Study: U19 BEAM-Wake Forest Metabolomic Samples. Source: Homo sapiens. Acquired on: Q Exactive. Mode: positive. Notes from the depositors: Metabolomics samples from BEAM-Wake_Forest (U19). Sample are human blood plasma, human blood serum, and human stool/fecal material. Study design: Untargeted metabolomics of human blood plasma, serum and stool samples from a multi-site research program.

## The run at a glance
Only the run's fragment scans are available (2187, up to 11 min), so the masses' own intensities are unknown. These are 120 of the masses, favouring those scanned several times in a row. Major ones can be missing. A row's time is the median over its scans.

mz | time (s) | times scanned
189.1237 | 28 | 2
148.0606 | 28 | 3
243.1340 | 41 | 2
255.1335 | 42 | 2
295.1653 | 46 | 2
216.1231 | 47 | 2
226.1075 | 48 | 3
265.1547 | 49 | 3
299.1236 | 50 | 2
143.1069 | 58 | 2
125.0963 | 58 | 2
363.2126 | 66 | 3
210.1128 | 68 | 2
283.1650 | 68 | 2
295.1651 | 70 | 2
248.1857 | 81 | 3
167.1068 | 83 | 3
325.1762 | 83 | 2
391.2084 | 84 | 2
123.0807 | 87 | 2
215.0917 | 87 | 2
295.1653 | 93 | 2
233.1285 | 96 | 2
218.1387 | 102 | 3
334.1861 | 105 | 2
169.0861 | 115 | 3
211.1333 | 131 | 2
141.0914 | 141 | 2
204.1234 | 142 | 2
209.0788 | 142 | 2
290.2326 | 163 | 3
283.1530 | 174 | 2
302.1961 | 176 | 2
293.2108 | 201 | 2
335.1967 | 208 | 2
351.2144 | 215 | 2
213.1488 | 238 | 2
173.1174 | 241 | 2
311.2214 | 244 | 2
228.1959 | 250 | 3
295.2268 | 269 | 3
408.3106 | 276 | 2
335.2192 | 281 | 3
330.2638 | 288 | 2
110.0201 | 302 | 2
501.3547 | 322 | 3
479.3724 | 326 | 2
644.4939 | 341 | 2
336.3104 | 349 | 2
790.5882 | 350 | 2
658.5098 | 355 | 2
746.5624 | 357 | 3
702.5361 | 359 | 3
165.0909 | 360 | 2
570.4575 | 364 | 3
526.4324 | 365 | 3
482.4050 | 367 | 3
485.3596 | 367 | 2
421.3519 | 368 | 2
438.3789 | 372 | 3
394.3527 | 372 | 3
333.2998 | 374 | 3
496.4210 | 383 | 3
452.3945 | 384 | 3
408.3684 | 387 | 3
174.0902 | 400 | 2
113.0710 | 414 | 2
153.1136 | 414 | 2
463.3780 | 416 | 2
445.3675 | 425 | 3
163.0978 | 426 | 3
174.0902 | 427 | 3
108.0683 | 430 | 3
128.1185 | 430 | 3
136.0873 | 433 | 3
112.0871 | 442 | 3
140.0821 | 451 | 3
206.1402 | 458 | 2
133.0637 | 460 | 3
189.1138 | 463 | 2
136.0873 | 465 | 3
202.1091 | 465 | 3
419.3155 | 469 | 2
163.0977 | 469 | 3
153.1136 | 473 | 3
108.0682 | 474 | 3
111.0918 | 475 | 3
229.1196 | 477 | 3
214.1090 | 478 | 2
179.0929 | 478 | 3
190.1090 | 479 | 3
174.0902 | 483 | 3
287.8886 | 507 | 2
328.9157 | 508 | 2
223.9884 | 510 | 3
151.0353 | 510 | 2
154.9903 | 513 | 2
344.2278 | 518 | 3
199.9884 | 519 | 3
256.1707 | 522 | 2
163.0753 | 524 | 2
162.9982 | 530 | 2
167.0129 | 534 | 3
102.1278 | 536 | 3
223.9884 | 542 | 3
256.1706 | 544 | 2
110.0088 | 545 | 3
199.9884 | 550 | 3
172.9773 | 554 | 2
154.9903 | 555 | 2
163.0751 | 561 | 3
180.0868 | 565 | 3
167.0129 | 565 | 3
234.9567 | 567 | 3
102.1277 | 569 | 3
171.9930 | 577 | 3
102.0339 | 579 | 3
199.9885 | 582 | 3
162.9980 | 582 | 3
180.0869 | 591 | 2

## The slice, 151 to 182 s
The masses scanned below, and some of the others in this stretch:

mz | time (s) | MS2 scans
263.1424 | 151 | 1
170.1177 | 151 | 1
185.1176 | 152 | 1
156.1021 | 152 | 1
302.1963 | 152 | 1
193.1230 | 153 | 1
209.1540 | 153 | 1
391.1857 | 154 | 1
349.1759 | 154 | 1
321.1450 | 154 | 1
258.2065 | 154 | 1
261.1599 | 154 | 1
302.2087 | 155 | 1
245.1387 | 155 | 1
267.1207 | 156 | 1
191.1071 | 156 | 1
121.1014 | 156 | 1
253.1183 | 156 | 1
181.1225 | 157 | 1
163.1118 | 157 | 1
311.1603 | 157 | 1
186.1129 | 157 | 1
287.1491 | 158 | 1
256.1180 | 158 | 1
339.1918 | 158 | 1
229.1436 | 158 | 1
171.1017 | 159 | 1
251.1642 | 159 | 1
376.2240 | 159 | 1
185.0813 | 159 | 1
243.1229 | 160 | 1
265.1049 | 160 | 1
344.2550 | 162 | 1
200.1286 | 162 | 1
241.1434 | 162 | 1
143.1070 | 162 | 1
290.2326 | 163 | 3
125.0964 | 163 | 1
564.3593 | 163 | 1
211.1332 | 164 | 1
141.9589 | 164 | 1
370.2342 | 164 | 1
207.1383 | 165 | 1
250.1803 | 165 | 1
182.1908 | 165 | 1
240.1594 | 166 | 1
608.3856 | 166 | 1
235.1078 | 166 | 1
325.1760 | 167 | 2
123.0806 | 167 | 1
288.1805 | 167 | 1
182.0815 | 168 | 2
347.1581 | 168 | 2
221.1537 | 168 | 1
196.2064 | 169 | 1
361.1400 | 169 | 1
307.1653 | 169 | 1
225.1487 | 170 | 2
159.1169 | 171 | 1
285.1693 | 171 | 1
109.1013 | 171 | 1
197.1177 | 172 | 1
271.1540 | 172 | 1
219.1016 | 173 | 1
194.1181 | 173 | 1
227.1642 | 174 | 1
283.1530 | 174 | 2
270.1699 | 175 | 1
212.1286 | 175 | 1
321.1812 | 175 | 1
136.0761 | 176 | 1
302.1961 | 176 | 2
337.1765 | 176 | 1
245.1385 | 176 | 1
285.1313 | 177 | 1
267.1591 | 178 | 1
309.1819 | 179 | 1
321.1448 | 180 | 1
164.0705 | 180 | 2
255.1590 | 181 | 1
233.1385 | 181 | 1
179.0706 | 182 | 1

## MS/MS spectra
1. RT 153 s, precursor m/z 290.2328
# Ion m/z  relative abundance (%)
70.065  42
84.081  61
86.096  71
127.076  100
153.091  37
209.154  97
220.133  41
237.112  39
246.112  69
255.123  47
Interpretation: Ion formula probably C15H32NO4+. (p = 0.74).
Peak formulas, by exact mass: 209.154: C13H21O2+ | 153.091: C9H13O2+ | 127.076: C7H11O2+

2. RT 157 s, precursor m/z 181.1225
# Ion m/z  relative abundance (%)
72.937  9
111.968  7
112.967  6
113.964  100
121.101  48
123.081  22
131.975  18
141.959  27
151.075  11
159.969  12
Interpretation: Ion C11H17O2+, likely [M+H]+ of C11H16O2; structure open. Some main peaks are unassigned, so the spectrum may be mixed.

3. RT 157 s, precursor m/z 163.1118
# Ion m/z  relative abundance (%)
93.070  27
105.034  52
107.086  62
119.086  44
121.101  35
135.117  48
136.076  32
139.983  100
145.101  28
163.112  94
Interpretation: Appears at about the same time as scan 2, and the two masses fit one molecule, C11H16O2, as [M+H]+ there and [M+H-H2O]+ here. The ion is then C11H15O+.
Peak formulas, by exact mass: 163.112: C11H15O+ (precursor) | 145.101: C11H13+ (H2O lost) | 135.117: C10H15+ (CO lost) | 121.101: C9H13+ (C2H2O lost) | 119.086: C9H11+ (C2H4O lost) | 107.086: C8H11+ (C3H4O lost) | 105.034: C7H5O+ (C4H10 lost) | 93.070: C7H9+ (C4H6O lost)

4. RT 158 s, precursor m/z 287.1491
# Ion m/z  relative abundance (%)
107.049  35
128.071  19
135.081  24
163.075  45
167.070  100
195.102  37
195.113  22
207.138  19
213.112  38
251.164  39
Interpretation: Fragments with one fitting formula: 135.081 C9H11O+, 128.071 C6H10NO2+, 107.049 C7H7O+. No formula scored well. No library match.

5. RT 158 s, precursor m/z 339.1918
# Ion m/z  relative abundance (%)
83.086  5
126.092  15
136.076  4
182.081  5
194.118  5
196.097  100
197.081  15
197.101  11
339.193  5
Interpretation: Ion C17H27N2O5+, likely [M+H]+ of C17H26N2O5; structure open. A better scan would help confirm this. (p = 0.74).
Peak formulas, by exact mass: 339.193: C17H27N2O5+ (precursor) | 197.081: C10H13O4+ | 196.097: C10H14NO3+ | 194.118: C11H16NO2+ | 182.081: C9H12NO3+ | 136.076: C8H10NO+ | 126.092: C7H12NO+ | 83.086: C6H11+

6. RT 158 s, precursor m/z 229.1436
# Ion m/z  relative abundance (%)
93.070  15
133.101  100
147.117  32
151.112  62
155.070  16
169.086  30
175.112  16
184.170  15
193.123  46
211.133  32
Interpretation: Precursor loses H2O to 211.133, 2 H2O to 193.123, 3 H2O to 175.112. Fragments with one fitting formula: 155.070 C8H11O3+, 151.112 C10H15O+, 93.070 C7H9+. No formula scored well. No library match.

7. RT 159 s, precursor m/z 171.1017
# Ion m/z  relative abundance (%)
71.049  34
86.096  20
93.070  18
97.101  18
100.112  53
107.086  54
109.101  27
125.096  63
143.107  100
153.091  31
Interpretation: Precursor loses H2O to 153.091, CO to 143.107, CH2O2 to 125.096, CH2O2 + H2O to 107.086. Fragments with one fitting formula: 153.091 C9H13O2+, 143.107 C8H15O2+, 125.096 C8H13O+, 109.101 C8H13+, 107.086 C8H11+, 97.101 C7H13+, 93.070 C7H9+, 71.049 C4H7O+. No formula scored well. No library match.

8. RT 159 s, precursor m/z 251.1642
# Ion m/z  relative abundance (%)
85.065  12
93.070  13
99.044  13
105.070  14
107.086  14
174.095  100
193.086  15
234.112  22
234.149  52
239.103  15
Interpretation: Ion formula probably C15H23O3+.

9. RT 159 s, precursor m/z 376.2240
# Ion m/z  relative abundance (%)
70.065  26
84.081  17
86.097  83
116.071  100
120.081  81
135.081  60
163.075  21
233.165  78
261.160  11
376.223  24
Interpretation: Ion C20H30N3O4+, likely [M+H]+ of C20H29N3O4; structure open. (p = 0.96).
Chance of each structure for C20H29N3O4 [M+H]+: Ile-Phe-Pro, CCC(C)C(N)C(=O)NC(Cc1ccccc1)C(=O)N1CCCC1C(=O)O (0.19) | Leu-Phe-Pro, CC(C)CC(N)C(=O)NC(Cc1ccccc1)C(=O)N1CCCC1C(=O)O (0.09) | Phe-Ile-Pro, CCC(C)C(NC(=O)C(N)Cc1ccccc1)C(=O)N1CCCC1C(=O)O (0.05) | not listed (0.67)
Peak formulas, by exact mass: 376.223: C20H30N3O4+ (precursor) | 261.160: C15H21N2O2+ | 233.165: C14H21N2O+ | 163.075: C10H11O2+ | 135.081: C9H11O+ | 120.081: C8H10N+ | 116.071: C5H10NO2+ | 86.097: C5H12N+ | 84.081: C5H10N+ | 70.065: C4H8N+

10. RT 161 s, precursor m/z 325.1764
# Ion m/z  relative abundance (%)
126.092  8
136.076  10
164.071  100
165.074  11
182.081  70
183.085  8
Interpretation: Ion formula probably C16H25N2O5+. This spectrum alone may not be enough to confirm it. (p = 0.57).
Peak formulas, by exact mass: 182.081: C9H12NO3+ | 164.071: C9H10NO2+ | 136.076: C8H10NO+ | 126.092: C7H12NO+

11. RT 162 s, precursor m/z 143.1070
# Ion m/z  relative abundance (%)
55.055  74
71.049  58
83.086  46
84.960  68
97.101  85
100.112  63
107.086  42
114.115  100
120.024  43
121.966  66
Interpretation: Precursor loses 2 H2O to 107.086, CH2O2 to 97.101, C2H4O2 to 83.086. Fragments with one fitting formula: 97.101 C7H13+, 83.086 C6H11+, 71.049 C4H7O+, 55.055 C4H7+. No formula scored well. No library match.

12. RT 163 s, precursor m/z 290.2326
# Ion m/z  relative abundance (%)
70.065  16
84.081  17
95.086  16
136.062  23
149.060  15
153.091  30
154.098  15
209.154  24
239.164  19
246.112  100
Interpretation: Ion formula probably C15H32NO4+.

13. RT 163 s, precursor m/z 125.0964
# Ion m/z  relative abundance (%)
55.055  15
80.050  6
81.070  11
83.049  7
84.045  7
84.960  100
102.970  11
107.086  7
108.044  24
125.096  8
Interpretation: Ion C8H13O+, likely [M+H]+ of C8H12O; structure open. Some main peaks are unassigned, so the spectrum may be mixed.

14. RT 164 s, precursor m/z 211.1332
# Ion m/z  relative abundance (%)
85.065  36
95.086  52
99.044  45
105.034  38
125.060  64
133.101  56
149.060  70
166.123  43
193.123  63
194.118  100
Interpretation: Ion C12H19O3+, likely [M+H]+ of C12H18O3; structure open. (p = 0.85).
Chance of each structure for C12H18O3 [M+H]+: Jasmonic acid, CCC=CCC1C(=O)CCC1CC(=O)O (0.17) | not listed (0.83)
Peak formulas, by exact mass: 193.123: C12H17O2+ (H2O lost) | 149.060: C9H9O2+ | 133.101: C10H13+ (C2H6O3 lost) | 125.060: C7H9O2+ (C5H10O lost) | 105.034: C7H5O+ | 99.044: C5H7O2+ | 95.086: C7H11+ | 85.065: C5H9O+

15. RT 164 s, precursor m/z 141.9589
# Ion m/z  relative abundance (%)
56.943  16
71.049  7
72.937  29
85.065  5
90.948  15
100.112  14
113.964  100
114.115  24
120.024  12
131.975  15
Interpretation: Reads as inorganic or metal-containing ion. (p = 0.80)

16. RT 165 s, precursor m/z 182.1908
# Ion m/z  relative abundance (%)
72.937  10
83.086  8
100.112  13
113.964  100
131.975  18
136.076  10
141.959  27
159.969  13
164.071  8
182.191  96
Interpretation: Ion formula probably C12H24N+. Some main peaks are unassigned, so the spectrum may be mixed.

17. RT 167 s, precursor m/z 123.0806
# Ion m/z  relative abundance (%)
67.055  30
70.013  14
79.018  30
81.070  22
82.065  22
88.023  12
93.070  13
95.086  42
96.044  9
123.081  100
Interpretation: Ion C8H11O+, likely [M+H]+ of C8H10O; structure open. (p = 0.84).
Peak formulas, by exact mass: 123.081: C8H11O+ (precursor) | 95.086: C7H11+ (CO lost) | 93.070: C7H9+ (CH2O lost) | 81.070: C6H9+ (C2H2O lost) | 79.018: C5H3O+ (C3H8 lost) | 67.055: C5H7+ (C3H4O lost)

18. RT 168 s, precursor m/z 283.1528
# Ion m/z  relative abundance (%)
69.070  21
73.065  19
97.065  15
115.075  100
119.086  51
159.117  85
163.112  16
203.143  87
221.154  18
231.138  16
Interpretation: Ion C15H23O5+, likely [M+H]+ of C15H22O5; structure open. (p = 0.74).
Chance of each structure for C15H22O5 [M+H]+: artemisinin, CC1CCC2C(C)C(=O)OC3OC4(C)CCC1C32OO4 (0.28) | CC1CCC2C(C)C(=O)OC23C2OOC(C)(CCC13)O2 (0.15) | CCC12CCC3C(C)CCC4CC(=O)OC(O1)C43OO2 (0.04) | not listed (0.53)
Peak formulas, by exact mass: 221.154: C14H21O2+ (CH2O3 lost) | 203.143: C14H19O+ (CH4O4 lost) | 163.112: C11H15O+ | 159.117: C12H15+ | 119.086: C9H11+ | 115.075: C6H11O2+ | 97.065: C6H9O+ | 73.065: C4H9O+ | 69.070: C5H9+

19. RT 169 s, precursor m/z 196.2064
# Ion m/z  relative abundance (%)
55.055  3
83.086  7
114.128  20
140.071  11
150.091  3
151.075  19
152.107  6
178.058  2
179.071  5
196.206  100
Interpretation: [M+H]+ of C13H25N; best candidate, uncertain: N,N-Dicyclohexylmethylamine, CN(C1CCCCC1)C1CCCCC1.

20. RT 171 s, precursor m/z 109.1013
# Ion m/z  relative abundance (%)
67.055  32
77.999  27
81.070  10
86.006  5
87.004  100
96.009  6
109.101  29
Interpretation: Composition C8H13+; not identified further. A better scan would help confirm this. Some main peaks are unassigned, so the spectrum may be mixed.

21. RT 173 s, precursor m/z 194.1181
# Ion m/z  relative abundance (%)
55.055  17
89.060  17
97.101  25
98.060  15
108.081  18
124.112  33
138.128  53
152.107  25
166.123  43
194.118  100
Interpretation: Composition C11H16NO2+; not identified further. (p = 0.92).
Peak formulas, by exact mass: 194.118: C11H16NO2+ (precursor) | 166.123: C10H16NO+ (CO lost) | 152.107: C9H14NO+ (C2H2O lost) | 138.128: C9H16N+ (C2O2 lost) | 124.112: C8H14N+ (C3H2O2 lost) | 108.081: C7H10N+ (C4H6O2 lost) | 98.060: C5H8NO+ (C6H8O lost) | 97.101: C7H13+ (C4H3NO2 lost) | 55.055: C4H7+

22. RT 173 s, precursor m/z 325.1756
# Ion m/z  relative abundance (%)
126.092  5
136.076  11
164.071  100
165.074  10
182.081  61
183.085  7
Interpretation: Ion formula probably C16H25N2O5+. This ion alone may not settle the call. (p = 0.87).
Peak formulas, by exact mass: 182.081: C9H12NO3+ | 164.071: C9H10NO2+ | 136.076: C8H10NO+ | 126.092: C7H12NO+

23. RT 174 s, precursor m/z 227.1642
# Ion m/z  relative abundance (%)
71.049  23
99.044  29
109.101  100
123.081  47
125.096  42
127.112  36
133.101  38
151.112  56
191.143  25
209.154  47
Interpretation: Composition C13H23O3+; not identified further. (p = 1.00).
Peak formulas, by exact mass: 209.154: C13H21O2+ (H2O lost) | 191.143: C13H19O+ (2 H2O lost) | 151.112: C10H15O+ (C3H8O2 lost) | 133.101: C10H13+ | 127.112: C8H15O+ | 125.096: C8H13O+ | 123.081: C8H11O+ | 109.101: C8H13+ | 99.044: C5H7O2+ | 71.049: C4H7O+

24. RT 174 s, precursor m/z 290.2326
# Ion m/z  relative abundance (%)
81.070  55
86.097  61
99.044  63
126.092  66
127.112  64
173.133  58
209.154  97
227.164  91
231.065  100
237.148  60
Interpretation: Ion formula probably C15H32NO4+. (p = 0.77).
Peak formulas, by exact mass: 227.164: C13H23O3+ | 209.154: C13H21O2+ | 173.133: C13H17+ | 127.112: C8H15O+ | 99.044: C5H7O2+ | 81.070: C6H9+

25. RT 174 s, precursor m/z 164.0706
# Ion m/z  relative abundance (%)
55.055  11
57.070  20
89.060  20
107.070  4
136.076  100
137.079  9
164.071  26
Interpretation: Composition C9H10NO2+; not identified further. (p = 0.95).
Peak formulas, by exact mass: 164.071: C9H10NO2+ (precursor) | 136.076: C8H10NO+ (CO lost) | 55.055: C4H7+

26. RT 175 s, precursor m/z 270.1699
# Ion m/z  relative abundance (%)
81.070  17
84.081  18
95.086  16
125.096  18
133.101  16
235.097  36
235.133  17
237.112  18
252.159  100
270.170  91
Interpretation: Composition C14H24NO4+; not identified further. (p = 0.99).
Peak formulas, by exact mass: 270.170: C14H24NO4+ (precursor) | 252.159: C14H22NO3+ (H2O lost) | 235.133: C14H19O3+ (H2O + NH3 lost) | 133.101: C10H13+ | 125.096: C8H13O+ | 95.086: C7H11+ | 81.070: C6H9+

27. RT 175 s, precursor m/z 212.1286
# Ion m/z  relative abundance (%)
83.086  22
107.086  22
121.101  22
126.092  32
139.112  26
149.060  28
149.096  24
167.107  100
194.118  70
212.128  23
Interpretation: Composition C11H18NO3+; not identified further. (p = 0.99).
Peak formulas, by exact mass: 212.128: C11H18NO3+ (precursor) | 194.118: C11H16NO2+ (H2O lost) | 167.107: C10H15O2+ (CH3NO lost) | 149.096: C10H13O+ (CH5NO2 lost) | 149.060: C9H9O2+ | 139.112: C9H15O+ (C2H3NO2 lost) | 126.092: C7H12NO+ (C4H6O2 lost) | 121.101: C9H13+ (C2H5NO3 lost) | 107.086: C8H11+ | 83.086: C6H11+

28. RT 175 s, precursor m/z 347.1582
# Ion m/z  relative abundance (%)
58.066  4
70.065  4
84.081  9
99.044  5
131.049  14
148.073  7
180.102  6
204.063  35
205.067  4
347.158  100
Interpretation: Fragments with one fitting formula: 99.044 C5H7O2+, 84.081 C5H10N+, 70.065 C4H8N+, 58.066 C3H8N+. Commonly read as 84.081 (lysine or pipecolate immonium), though other structures fit. Formula candidates: C16H24N2NaO5+ 0.11. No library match.

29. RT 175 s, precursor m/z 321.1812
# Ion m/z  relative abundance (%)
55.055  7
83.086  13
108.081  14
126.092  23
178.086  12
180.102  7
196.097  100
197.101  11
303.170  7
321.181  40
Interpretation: Ion formula probably C17H25N2O4+. (p = 0.81).
Peak formulas, by exact mass: 321.181: C17H25N2O4+ (precursor) | 303.170: C17H23N2O3+ (H2O lost) | 196.097: C10H14NO3+ | 180.102: C10H14NO2+ | 178.086: C10H12NO2+ | 126.092: C7H12NO+ | 108.081: C7H10N+ | 83.086: C6H11+ | 55.055: C4H7+

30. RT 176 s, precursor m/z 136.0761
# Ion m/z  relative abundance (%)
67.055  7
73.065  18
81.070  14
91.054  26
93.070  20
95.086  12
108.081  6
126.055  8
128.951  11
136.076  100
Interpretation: Composition C8H10NO+; not identified further. (p = 1.00).
Peak formulas, by exact mass: 136.076: C8H10NO+ (precursor) | 108.081: C7H10N+ (CO lost) | 93.070: C7H9+ (HNCO lost) | 91.054: C7H7+ (CH3NO lost) | 81.070: C6H9+ (C2HNO lost) | 67.055: C5H7+ (C3H3NO lost)

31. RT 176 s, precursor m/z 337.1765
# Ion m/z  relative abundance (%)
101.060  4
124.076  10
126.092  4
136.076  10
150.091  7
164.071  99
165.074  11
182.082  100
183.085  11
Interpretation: Ion C17H25N2O5+, likely [M+H]+ of C17H24N2O5; structure open. A better scan would help confirm this. (p = 0.73).
Peak formulas, by exact mass: 182.082: C9H12NO3+ | 164.071: C9H10NO2+ | 150.091: C9H12NO+ | 136.076: C8H10NO+ | 126.092: C7H12NO+ | 124.076: C7H10NO+ | 101.060: C5H9O2+

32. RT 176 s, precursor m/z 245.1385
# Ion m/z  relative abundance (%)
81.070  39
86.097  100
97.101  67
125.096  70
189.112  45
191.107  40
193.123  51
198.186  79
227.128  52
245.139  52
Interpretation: Precursor loses H2O to 227.128, 3 H2O to 191.107. Fragments with one fitting formula: 125.096 C8H13O+, 97.101 C7H13+, 86.097 C5H12N+, 81.070 C6H9+. Commonly read as 86.097 (leucine or isoleucine immonium), though other structures fit. No formula scored well. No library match.

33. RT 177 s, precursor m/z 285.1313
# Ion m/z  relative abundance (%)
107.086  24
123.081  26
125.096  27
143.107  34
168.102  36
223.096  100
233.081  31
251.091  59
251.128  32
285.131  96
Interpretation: Fragments with one fitting formula: 143.107 C8H15O2+, 125.096 C8H13O+, 123.081 C8H11O+, 107.086 C8H11+. No formula scored well. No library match.

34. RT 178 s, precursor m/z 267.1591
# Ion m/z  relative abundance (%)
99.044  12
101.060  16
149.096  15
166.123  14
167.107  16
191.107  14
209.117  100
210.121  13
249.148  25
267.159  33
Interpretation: Composition C15H23O4+; not identified further. (p = 1.00).
Peak formulas, by exact mass: 267.159: C15H23O4+ (precursor) | 249.148: C15H21O3+ (H2O lost) | 209.117: C12H17O3+ (C3H6O lost) | 191.107: C12H15O2+ (C3H8O2 lost) | 167.107: C10H15O2+ | 149.096: C10H13O+ | 101.060: C5H9O2+ | 99.044: C5H7O2+

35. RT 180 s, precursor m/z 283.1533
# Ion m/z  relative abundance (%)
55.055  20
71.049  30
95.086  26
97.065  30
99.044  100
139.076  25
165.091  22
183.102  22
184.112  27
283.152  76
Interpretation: Fragments with one fitting formula: 165.091 C10H13O2+, 139.076 C8H11O2+, 99.044 C5H7O2+, 97.065 C6H9O+, 95.086 C7H11+, 71.049 C4H7O+, 55.055 C4H7+. Formula candidates: C15H23O5+ 0.37. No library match.

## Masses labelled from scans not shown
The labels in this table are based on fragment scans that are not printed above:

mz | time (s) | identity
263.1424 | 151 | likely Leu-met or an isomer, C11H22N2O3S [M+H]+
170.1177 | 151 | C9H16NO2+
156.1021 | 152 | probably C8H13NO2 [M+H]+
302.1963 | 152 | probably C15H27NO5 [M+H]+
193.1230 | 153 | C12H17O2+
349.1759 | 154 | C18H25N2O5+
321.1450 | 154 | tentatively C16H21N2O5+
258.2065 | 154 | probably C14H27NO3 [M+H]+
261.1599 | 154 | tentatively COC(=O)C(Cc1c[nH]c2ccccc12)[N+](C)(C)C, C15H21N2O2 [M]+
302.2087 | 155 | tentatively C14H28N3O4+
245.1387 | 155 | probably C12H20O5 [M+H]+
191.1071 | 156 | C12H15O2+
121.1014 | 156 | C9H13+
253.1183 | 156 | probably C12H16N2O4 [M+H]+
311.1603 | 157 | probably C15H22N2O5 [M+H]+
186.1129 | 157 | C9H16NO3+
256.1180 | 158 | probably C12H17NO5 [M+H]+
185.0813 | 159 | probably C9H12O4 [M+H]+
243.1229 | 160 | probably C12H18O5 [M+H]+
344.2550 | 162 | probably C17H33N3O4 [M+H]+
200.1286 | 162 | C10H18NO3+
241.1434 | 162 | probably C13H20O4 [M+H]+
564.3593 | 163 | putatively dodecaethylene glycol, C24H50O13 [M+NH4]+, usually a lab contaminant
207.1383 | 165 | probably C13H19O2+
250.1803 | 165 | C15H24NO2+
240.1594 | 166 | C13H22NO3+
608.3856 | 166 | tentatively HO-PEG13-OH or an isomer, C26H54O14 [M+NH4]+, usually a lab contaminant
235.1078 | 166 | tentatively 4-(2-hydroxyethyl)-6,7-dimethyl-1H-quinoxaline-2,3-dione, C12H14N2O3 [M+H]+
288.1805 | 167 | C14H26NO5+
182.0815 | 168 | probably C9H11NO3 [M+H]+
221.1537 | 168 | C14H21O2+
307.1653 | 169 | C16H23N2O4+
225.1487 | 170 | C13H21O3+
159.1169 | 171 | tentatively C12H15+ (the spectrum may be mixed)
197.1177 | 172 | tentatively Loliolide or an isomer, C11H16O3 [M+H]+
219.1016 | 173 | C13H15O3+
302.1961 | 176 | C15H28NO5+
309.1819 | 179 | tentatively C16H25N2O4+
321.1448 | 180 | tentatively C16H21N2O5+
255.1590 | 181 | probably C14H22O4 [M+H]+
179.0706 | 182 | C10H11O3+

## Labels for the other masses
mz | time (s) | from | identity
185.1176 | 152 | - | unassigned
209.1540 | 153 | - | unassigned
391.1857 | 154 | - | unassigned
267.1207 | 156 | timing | probably [M+Na]+ of the molecule that gives 245.1387 (C12H20O5)
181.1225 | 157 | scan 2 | probably C11H16O2 [M+H]+ (the spectrum may be mixed)
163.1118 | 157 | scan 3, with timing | probably [M+H-H2O]+ of the molecule that gives 181.1225 (C11H16O2)
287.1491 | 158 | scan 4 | unassigned
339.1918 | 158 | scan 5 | probably C17H26N2O5 [M+H]+
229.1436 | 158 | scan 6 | unassigned
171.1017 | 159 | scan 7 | unassigned
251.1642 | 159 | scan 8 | tentatively C15H23O3+
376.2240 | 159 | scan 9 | probably C20H29N3O4 [M+H]+
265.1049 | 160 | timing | probably [M+Na]+ of the molecule that gives 243.1229 (C12H18O5)
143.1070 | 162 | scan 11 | unassigned
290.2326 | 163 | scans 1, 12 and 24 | tentatively C15H32NO4+
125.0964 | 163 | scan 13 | probably C8H12O [M+H]+ (the spectrum may be mixed)
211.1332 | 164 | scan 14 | probably C12H18O3 [M+H]+
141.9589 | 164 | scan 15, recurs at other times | probably an inorganic or metal-containing ion (perhaps background, or a peak's tail)
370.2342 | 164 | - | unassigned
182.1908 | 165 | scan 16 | tentatively C12H24N+ (the spectrum may be mixed)
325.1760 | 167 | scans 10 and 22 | tentatively C16H25N2O5+
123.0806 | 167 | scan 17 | probably C8H10O [M+H]+
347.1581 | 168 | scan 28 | unassigned
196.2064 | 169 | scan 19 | tentatively N,N-Dicyclohexylmethylamine, C13H25N [M+H]+, usually a lab contaminant
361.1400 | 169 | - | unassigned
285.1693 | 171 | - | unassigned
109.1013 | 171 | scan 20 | probably C8H13+ (the spectrum may be mixed)
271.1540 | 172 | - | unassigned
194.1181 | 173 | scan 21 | C11H16NO2+
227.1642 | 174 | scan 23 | C13H23O3+
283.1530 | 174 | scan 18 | probably C15H22O5 [M+H]+
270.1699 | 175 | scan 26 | C14H24NO4+
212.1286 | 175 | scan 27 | C11H18NO3+
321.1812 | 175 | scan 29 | tentatively C17H25N2O4+
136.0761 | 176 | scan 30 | C8H10NO+
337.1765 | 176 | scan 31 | probably C17H24N2O5 [M+H]+
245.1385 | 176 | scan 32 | unassigned
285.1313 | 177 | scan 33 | unassigned
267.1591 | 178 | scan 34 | C15H23O4+
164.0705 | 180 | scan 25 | C9H10NO2+
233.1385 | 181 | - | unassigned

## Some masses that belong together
- At 155 s, 2 masses probably come from one molecule, C12H20O5: 245.1387 [M+H]+ and 267.1207 [M+Na]+.
- At 157 s, 2 masses probably come from one molecule, C11H16O2: 181.1225 [M+H]+ and 163.1118 [M+H-H2O]+.
- At 160 s, 2 masses probably come from one molecule, C12H18O5: 243.1229 [M+H]+ and 265.1049 [M+Na]+.